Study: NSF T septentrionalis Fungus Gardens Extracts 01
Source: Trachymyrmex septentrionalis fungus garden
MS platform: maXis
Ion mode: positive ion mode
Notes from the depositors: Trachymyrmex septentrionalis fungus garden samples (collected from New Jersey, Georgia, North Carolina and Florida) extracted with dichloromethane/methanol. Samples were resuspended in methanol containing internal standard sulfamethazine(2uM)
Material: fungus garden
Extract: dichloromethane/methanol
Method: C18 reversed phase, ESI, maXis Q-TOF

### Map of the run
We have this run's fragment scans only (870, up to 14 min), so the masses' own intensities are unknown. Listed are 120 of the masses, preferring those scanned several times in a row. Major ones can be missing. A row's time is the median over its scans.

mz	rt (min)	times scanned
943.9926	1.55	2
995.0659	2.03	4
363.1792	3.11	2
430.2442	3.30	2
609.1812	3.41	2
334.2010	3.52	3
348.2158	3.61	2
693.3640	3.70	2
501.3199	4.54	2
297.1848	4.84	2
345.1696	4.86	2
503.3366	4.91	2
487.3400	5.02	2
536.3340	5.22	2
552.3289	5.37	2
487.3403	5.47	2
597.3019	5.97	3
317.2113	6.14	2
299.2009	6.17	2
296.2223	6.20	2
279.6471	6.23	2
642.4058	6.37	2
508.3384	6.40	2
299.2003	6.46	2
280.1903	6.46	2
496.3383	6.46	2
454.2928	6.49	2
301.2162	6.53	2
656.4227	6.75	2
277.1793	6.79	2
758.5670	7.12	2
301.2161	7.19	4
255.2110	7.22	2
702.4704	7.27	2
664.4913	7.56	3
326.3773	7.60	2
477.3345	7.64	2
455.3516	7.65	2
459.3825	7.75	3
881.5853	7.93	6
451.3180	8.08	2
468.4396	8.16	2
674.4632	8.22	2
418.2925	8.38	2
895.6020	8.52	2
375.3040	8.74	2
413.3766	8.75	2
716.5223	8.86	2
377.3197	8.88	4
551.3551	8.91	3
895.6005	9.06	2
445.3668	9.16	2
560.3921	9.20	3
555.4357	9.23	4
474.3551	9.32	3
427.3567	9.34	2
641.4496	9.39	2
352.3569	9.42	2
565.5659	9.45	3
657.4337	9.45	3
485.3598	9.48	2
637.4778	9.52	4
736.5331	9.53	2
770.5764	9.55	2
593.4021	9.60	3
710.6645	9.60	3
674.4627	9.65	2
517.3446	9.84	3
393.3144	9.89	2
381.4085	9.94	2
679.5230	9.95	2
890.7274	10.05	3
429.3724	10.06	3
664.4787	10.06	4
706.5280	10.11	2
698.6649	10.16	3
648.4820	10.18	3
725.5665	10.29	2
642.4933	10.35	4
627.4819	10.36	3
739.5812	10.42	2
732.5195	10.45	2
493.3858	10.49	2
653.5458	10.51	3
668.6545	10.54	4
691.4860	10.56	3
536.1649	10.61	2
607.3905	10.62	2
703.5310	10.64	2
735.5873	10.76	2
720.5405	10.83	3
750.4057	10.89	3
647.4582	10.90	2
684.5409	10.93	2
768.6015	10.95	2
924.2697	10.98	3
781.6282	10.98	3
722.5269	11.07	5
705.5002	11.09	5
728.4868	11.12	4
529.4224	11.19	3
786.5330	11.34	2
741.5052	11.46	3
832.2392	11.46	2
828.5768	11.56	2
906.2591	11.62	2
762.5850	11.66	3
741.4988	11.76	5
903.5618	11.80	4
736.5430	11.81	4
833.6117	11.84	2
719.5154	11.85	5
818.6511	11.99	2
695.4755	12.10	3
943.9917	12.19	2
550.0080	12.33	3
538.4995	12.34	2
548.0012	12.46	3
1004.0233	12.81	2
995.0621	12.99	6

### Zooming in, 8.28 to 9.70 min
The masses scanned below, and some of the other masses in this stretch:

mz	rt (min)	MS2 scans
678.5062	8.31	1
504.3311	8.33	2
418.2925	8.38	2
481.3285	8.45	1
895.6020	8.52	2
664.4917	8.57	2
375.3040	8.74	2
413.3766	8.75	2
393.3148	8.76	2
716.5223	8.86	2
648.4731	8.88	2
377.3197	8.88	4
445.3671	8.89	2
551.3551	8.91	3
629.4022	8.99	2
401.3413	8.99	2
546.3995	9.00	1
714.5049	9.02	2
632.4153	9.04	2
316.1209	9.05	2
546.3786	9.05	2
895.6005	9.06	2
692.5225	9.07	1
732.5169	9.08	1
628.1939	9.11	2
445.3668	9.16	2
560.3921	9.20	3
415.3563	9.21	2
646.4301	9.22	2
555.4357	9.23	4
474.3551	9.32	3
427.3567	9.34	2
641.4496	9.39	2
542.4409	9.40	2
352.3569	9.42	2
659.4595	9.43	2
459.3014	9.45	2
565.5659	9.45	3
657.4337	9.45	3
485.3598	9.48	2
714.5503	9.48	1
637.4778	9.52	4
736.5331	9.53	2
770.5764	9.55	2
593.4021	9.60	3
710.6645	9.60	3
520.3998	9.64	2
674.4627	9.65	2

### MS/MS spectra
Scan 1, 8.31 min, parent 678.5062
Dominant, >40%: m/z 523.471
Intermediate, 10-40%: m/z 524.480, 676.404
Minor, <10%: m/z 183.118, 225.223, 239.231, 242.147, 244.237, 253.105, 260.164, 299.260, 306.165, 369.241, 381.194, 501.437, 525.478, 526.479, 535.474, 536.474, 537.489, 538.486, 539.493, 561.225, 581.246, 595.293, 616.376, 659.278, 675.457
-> Composition C36H73NO8P+; not identified further. (p = 0.94). Likely class: Glycerophospholipids. A better scan would help confirm this.
Fragment ions: 537.489 C34H65O4+ loss of C2H8NO4P; 523.471 C33H63O4+ loss of C3H10NO4P

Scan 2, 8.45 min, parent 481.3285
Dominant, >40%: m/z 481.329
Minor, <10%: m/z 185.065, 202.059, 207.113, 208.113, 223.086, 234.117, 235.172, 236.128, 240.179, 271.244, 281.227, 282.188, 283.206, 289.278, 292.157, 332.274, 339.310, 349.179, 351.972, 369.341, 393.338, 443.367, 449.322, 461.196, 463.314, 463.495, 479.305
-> Best ion formula, uncertain: C29H46NaO4+. This ion alone may not settle the call.

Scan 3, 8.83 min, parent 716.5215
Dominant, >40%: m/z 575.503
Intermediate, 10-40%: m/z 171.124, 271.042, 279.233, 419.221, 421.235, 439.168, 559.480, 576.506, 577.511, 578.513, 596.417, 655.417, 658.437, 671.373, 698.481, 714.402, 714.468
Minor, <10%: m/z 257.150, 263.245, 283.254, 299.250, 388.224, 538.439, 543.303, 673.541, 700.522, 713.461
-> Composition C39H75NO8P+; not identified further.

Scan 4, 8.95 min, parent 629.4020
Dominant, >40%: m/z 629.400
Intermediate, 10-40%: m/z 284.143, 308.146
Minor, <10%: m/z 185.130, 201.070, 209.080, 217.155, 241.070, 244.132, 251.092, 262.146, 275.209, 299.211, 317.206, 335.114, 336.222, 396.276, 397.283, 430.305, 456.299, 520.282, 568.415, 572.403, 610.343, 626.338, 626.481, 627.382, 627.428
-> Best ion formula, uncertain: C35H58NaO8+. This ion alone may not settle the call.

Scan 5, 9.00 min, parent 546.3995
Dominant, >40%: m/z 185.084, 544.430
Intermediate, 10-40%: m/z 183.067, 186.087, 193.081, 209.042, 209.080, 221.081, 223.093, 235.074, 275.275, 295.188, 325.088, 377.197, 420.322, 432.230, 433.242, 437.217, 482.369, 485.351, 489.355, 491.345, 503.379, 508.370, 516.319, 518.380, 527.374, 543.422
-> Best ion formula, uncertain: C29H56NO8+.

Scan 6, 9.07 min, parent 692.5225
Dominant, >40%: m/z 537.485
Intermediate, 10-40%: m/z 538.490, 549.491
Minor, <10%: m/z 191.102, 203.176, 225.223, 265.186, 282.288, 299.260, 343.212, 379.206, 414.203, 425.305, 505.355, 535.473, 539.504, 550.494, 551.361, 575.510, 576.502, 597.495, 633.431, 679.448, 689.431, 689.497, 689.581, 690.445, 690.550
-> Likely formula C37H71O8P ([M+NH4]+, ion C37H75NO8P+). (p = 0.80). Likely class: Glycerophospholipids.
Fragment ions: 539.504 C34H67O4+ loss of C3H8NO4P; 537.485 C34H65O4+ loss of C3H10NO4P; 535.473 C34H63O4+

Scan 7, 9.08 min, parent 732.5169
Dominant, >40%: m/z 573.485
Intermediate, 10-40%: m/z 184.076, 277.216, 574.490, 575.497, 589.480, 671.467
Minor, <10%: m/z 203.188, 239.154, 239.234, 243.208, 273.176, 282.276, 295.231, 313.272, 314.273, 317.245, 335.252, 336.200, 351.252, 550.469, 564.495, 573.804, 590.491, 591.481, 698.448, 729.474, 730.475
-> Best ion formula, uncertain: C39H75NO9P+. (p = 0.61).
Fragment ions: 671.467 C37H68O8P+ loss of C2H7NO; 590.491 C33H69NO5P+ loss of C6H6O4; 589.480 C37H65O5+; 573.485 C37H65O4+; 351.252 C21H35O4+; 277.216 C18H29O2+; 184.076 C12H10NO+

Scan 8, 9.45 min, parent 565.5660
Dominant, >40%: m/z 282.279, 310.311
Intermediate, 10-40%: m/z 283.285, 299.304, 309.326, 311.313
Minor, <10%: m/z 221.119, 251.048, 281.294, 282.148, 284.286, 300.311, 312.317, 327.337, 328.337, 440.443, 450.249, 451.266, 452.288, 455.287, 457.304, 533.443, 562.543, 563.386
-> [M+H]+ of C36H72N2O2; probably N-[2-(hexadecanoylamino)ethyl]octadecanamide, CCCCCCCCCCCCCCCCCC(=O)NCCNC(=O)CCCCCCCCCCCCCCC or a near isomer. (p = 0.73). Likely class: Fatty Acyls.
Fragment ions: 327.337 C20H43N2O+; 310.311 C20H40NO+; 309.326 C20H41N2+; 299.304 C18H39N2O+; 282.279 C18H36NO+; 281.294 C18H37N2+

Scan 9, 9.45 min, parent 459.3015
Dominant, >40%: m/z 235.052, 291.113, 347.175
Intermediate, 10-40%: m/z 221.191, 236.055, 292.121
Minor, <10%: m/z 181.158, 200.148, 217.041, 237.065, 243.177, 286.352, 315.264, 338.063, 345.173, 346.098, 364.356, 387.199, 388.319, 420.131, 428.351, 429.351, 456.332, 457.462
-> Best ion formula, uncertain: C28H44O3P+. A better scan would help confirm this. (p = 0.73).
Fragment ions: 347.175 C20H28O3P+ loss of C8H16; 292.121 C16H21O3P+•; 291.113 C16H20O3P+ loss of C12H24; 235.052 C12H12O3P+

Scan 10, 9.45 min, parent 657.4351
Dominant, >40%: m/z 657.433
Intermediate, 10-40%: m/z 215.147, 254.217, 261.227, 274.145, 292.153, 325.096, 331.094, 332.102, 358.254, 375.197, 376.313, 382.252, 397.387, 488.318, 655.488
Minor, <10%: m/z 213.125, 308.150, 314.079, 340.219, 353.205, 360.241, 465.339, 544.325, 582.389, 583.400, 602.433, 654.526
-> Best ion formula, uncertain: C37H62NaO8+. This ion alone may not settle the call.

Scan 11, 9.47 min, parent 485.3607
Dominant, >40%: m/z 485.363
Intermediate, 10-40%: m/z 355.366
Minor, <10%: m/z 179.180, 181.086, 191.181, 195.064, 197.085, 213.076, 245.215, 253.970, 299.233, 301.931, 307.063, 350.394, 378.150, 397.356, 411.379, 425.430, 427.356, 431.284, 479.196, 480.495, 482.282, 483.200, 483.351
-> Best ion formula, uncertain: C29H50NaO4+. This ion alone may not settle the call.

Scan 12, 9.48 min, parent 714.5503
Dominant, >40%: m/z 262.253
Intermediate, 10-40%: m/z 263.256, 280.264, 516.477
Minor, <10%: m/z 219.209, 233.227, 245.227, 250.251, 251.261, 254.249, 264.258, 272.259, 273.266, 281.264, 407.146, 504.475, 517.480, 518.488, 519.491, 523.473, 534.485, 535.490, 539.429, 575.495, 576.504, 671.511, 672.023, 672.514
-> A weak lead: HexCer 34:2;O3, C40H75NO9, [M+H]+. (p = 0.52).
Fragment ions: 523.473 C33H63O4+ loss of C7H13NO5; 516.477 C34H62NO2+ loss of C6H14O7; 504.475 C33H62NO2+; 280.264 C18H34NO+; 272.259 C16H34NO2+; 262.253 C18H32N+; 245.227 C18H29+; 233.227 C17H29+

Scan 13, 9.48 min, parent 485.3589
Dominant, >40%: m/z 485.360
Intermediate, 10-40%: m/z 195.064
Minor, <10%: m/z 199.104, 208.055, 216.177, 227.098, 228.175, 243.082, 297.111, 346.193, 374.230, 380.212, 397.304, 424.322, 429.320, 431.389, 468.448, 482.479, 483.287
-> Best ion formula, uncertain: C29H50NaO4+. This ion alone may not settle the call.

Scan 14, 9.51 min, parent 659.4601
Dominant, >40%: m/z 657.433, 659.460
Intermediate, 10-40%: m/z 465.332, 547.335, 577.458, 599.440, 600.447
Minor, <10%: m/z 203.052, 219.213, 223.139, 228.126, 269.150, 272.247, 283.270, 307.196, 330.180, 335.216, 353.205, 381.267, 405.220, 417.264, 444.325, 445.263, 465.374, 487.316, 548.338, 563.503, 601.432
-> Likely formula C36H64N2O7 ([M+Na]+, ion C36H64N2NaO7+). (p = 0.82). Likely class: Carboxylic acids and derivatives. A better scan would help confirm this.
Fragment ions: 659.460 precursor; 577.458 C34H61N2O5+ loss of C2H3NaO2; 547.335 C28H48N2NaO7+ loss of C8H16; 487.316 C26H44N2NaO5+ loss of C10H20O2; 335.216 C15H31N2O6+; 269.150 C13H21N2O4+

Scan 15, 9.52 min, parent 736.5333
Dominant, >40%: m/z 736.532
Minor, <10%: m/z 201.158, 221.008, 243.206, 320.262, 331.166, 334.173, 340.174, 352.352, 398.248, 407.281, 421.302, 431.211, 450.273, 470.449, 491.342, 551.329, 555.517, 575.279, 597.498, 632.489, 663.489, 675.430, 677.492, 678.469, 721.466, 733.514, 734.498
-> Appears at about the same time as scan 12, and the two masses fit one molecule, C40H75NO9, as [M+H]+ there and [M+Na]+ here. The ion is then C40H75NNaO9+.

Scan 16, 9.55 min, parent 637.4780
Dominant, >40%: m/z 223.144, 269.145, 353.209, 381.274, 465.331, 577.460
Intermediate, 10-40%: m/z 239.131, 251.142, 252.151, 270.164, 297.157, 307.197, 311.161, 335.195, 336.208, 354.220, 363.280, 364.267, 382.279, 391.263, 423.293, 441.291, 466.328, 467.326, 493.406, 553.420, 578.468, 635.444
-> Best ion formula, uncertain: C36H65N2O7+. This ion alone may not settle the call. (p = 0.69).
Fragment ions: 553.420 C31H57N2O6+ loss of C5H8O; 466.328 C27H46O6+•; 465.331 C26H45N2O5+ loss of C10H20O2; 382.279 C18H40NO7+; 381.274 C21H37N2O4+; 364.267 C18H38NO6+; 336.208 C23H28O2+•; 335.195 C18H27N2O4+; 311.161 C15H23N2O5+; 297.157 C15H23NO5+•; 252.151 C18H20O+•; 251.142 C18H19O+; 239.131 C16H17NO+•; 223.144 C12H19N2O2+

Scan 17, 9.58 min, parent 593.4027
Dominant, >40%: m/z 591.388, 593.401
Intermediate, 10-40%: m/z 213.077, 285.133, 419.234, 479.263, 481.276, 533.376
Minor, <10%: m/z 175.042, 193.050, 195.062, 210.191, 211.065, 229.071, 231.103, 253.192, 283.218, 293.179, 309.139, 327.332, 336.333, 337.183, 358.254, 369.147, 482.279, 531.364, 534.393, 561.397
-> Best ion formula, uncertain: C32H58NaO8+. A better scan would help confirm this.

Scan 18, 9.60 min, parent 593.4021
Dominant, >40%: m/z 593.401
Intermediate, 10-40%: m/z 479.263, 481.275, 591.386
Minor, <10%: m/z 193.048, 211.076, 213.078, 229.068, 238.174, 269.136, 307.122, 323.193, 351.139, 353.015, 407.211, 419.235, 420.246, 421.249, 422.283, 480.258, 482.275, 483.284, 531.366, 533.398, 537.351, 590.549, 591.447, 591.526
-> Best ion formula, uncertain: C32H58NaO8+.

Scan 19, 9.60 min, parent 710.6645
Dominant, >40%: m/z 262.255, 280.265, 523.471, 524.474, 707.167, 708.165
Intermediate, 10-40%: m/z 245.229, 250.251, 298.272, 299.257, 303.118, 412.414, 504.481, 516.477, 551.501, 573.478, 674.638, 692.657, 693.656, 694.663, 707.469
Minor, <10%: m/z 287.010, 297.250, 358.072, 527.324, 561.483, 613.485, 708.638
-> Composition C44H88NO5+; not identified further.

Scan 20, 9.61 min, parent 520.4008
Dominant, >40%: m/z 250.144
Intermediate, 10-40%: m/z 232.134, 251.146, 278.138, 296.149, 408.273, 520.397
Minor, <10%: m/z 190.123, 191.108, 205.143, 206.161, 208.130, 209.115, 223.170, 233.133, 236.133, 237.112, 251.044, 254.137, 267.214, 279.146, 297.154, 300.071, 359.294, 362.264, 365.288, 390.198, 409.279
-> Best ion formula, uncertain: C31H54NO5+. A better scan would help confirm this. (p = 0.71).
Fragment ions: 520.397 precursor; 408.273 C23H38NO5+ loss of C8H16; 296.149 C15H22NO5+; 278.138 C15H20NO4+; 250.144 C14H20NO3+; 237.112 C13H17O4+; 232.134 C14H18NO2+; 190.123 C12H16NO+

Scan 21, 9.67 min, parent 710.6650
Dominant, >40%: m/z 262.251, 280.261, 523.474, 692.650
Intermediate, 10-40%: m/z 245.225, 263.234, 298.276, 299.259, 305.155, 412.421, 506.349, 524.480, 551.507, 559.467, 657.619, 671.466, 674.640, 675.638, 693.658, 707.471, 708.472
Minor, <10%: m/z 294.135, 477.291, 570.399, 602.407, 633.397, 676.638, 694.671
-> Likely the lipid Cer 44:1;O4 (C44H87NO5, [M+H]+).

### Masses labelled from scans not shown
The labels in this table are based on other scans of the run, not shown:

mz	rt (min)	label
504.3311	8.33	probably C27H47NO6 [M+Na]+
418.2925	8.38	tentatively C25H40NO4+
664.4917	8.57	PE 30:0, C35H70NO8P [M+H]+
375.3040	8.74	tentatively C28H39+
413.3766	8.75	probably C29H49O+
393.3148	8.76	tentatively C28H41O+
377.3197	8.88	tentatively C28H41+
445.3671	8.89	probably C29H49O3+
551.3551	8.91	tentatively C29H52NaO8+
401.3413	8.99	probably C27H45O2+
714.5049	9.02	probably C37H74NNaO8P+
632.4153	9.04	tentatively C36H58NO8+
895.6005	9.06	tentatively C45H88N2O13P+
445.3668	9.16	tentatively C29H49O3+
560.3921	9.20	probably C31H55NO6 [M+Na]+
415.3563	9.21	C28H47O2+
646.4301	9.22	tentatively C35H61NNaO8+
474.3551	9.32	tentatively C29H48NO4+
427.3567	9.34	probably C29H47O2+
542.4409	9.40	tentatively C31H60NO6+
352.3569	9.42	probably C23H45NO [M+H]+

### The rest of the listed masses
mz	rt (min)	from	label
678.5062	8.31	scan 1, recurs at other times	probably C36H73NO8P+ (perhaps background, or a peak's tail)
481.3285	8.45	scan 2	tentatively C29H46NaO4+
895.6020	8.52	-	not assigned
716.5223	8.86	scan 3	probably C39H75NO8P+
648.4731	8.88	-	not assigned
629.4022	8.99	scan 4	tentatively C35H58NaO8+
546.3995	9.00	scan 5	tentatively C29H56NO8+
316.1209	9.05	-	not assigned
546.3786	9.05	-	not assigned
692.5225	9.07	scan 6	probably C37H71O8P [M+NH4]+
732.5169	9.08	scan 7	tentatively C39H75NO9P+
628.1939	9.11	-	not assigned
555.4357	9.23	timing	probably [M+NH4]+ of the molecule that gives 560.3921 (C31H55NO6)
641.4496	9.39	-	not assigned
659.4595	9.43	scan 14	probably C36H64N2O7 [M+Na]+
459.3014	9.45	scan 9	tentatively C28H44O3P+
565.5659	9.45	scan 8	likely N-[2-(hexadecanoylamino)ethyl]octadecanamide or an isomer, C36H72N2O2 [M+H]+, usually a lab contaminant
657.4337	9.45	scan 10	tentatively C37H62NaO8+
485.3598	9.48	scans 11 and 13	tentatively C29H50NaO4+
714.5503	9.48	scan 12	tentatively HexCer 34:2;O3, C40H75NO9 [M+H]+
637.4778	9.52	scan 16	tentatively C36H65N2O7+
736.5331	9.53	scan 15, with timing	probably [M+Na]+ of the molecule that gives 714.5503 (tentatively HexCer 34:2;O3)
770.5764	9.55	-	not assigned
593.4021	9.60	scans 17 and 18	tentatively C32H58NaO8+
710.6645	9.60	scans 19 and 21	likely Cer 44:1;O4, C44H87NO5 [M+H]+
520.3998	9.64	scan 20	tentatively C31H54NO5+
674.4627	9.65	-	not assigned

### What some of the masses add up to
- At 9.20 min, 2 masses probably come from one molecule, C31H55NO6: 560.3921 [M+Na]+ and 555.4357 [M+NH4]+.
- At 9.48 min, 2 masses probably come from one molecule, tentatively HexCer 34:2;O3 (C40H75NO9): 714.5503 [M+H]+ and 736.5331 [M+Na]+.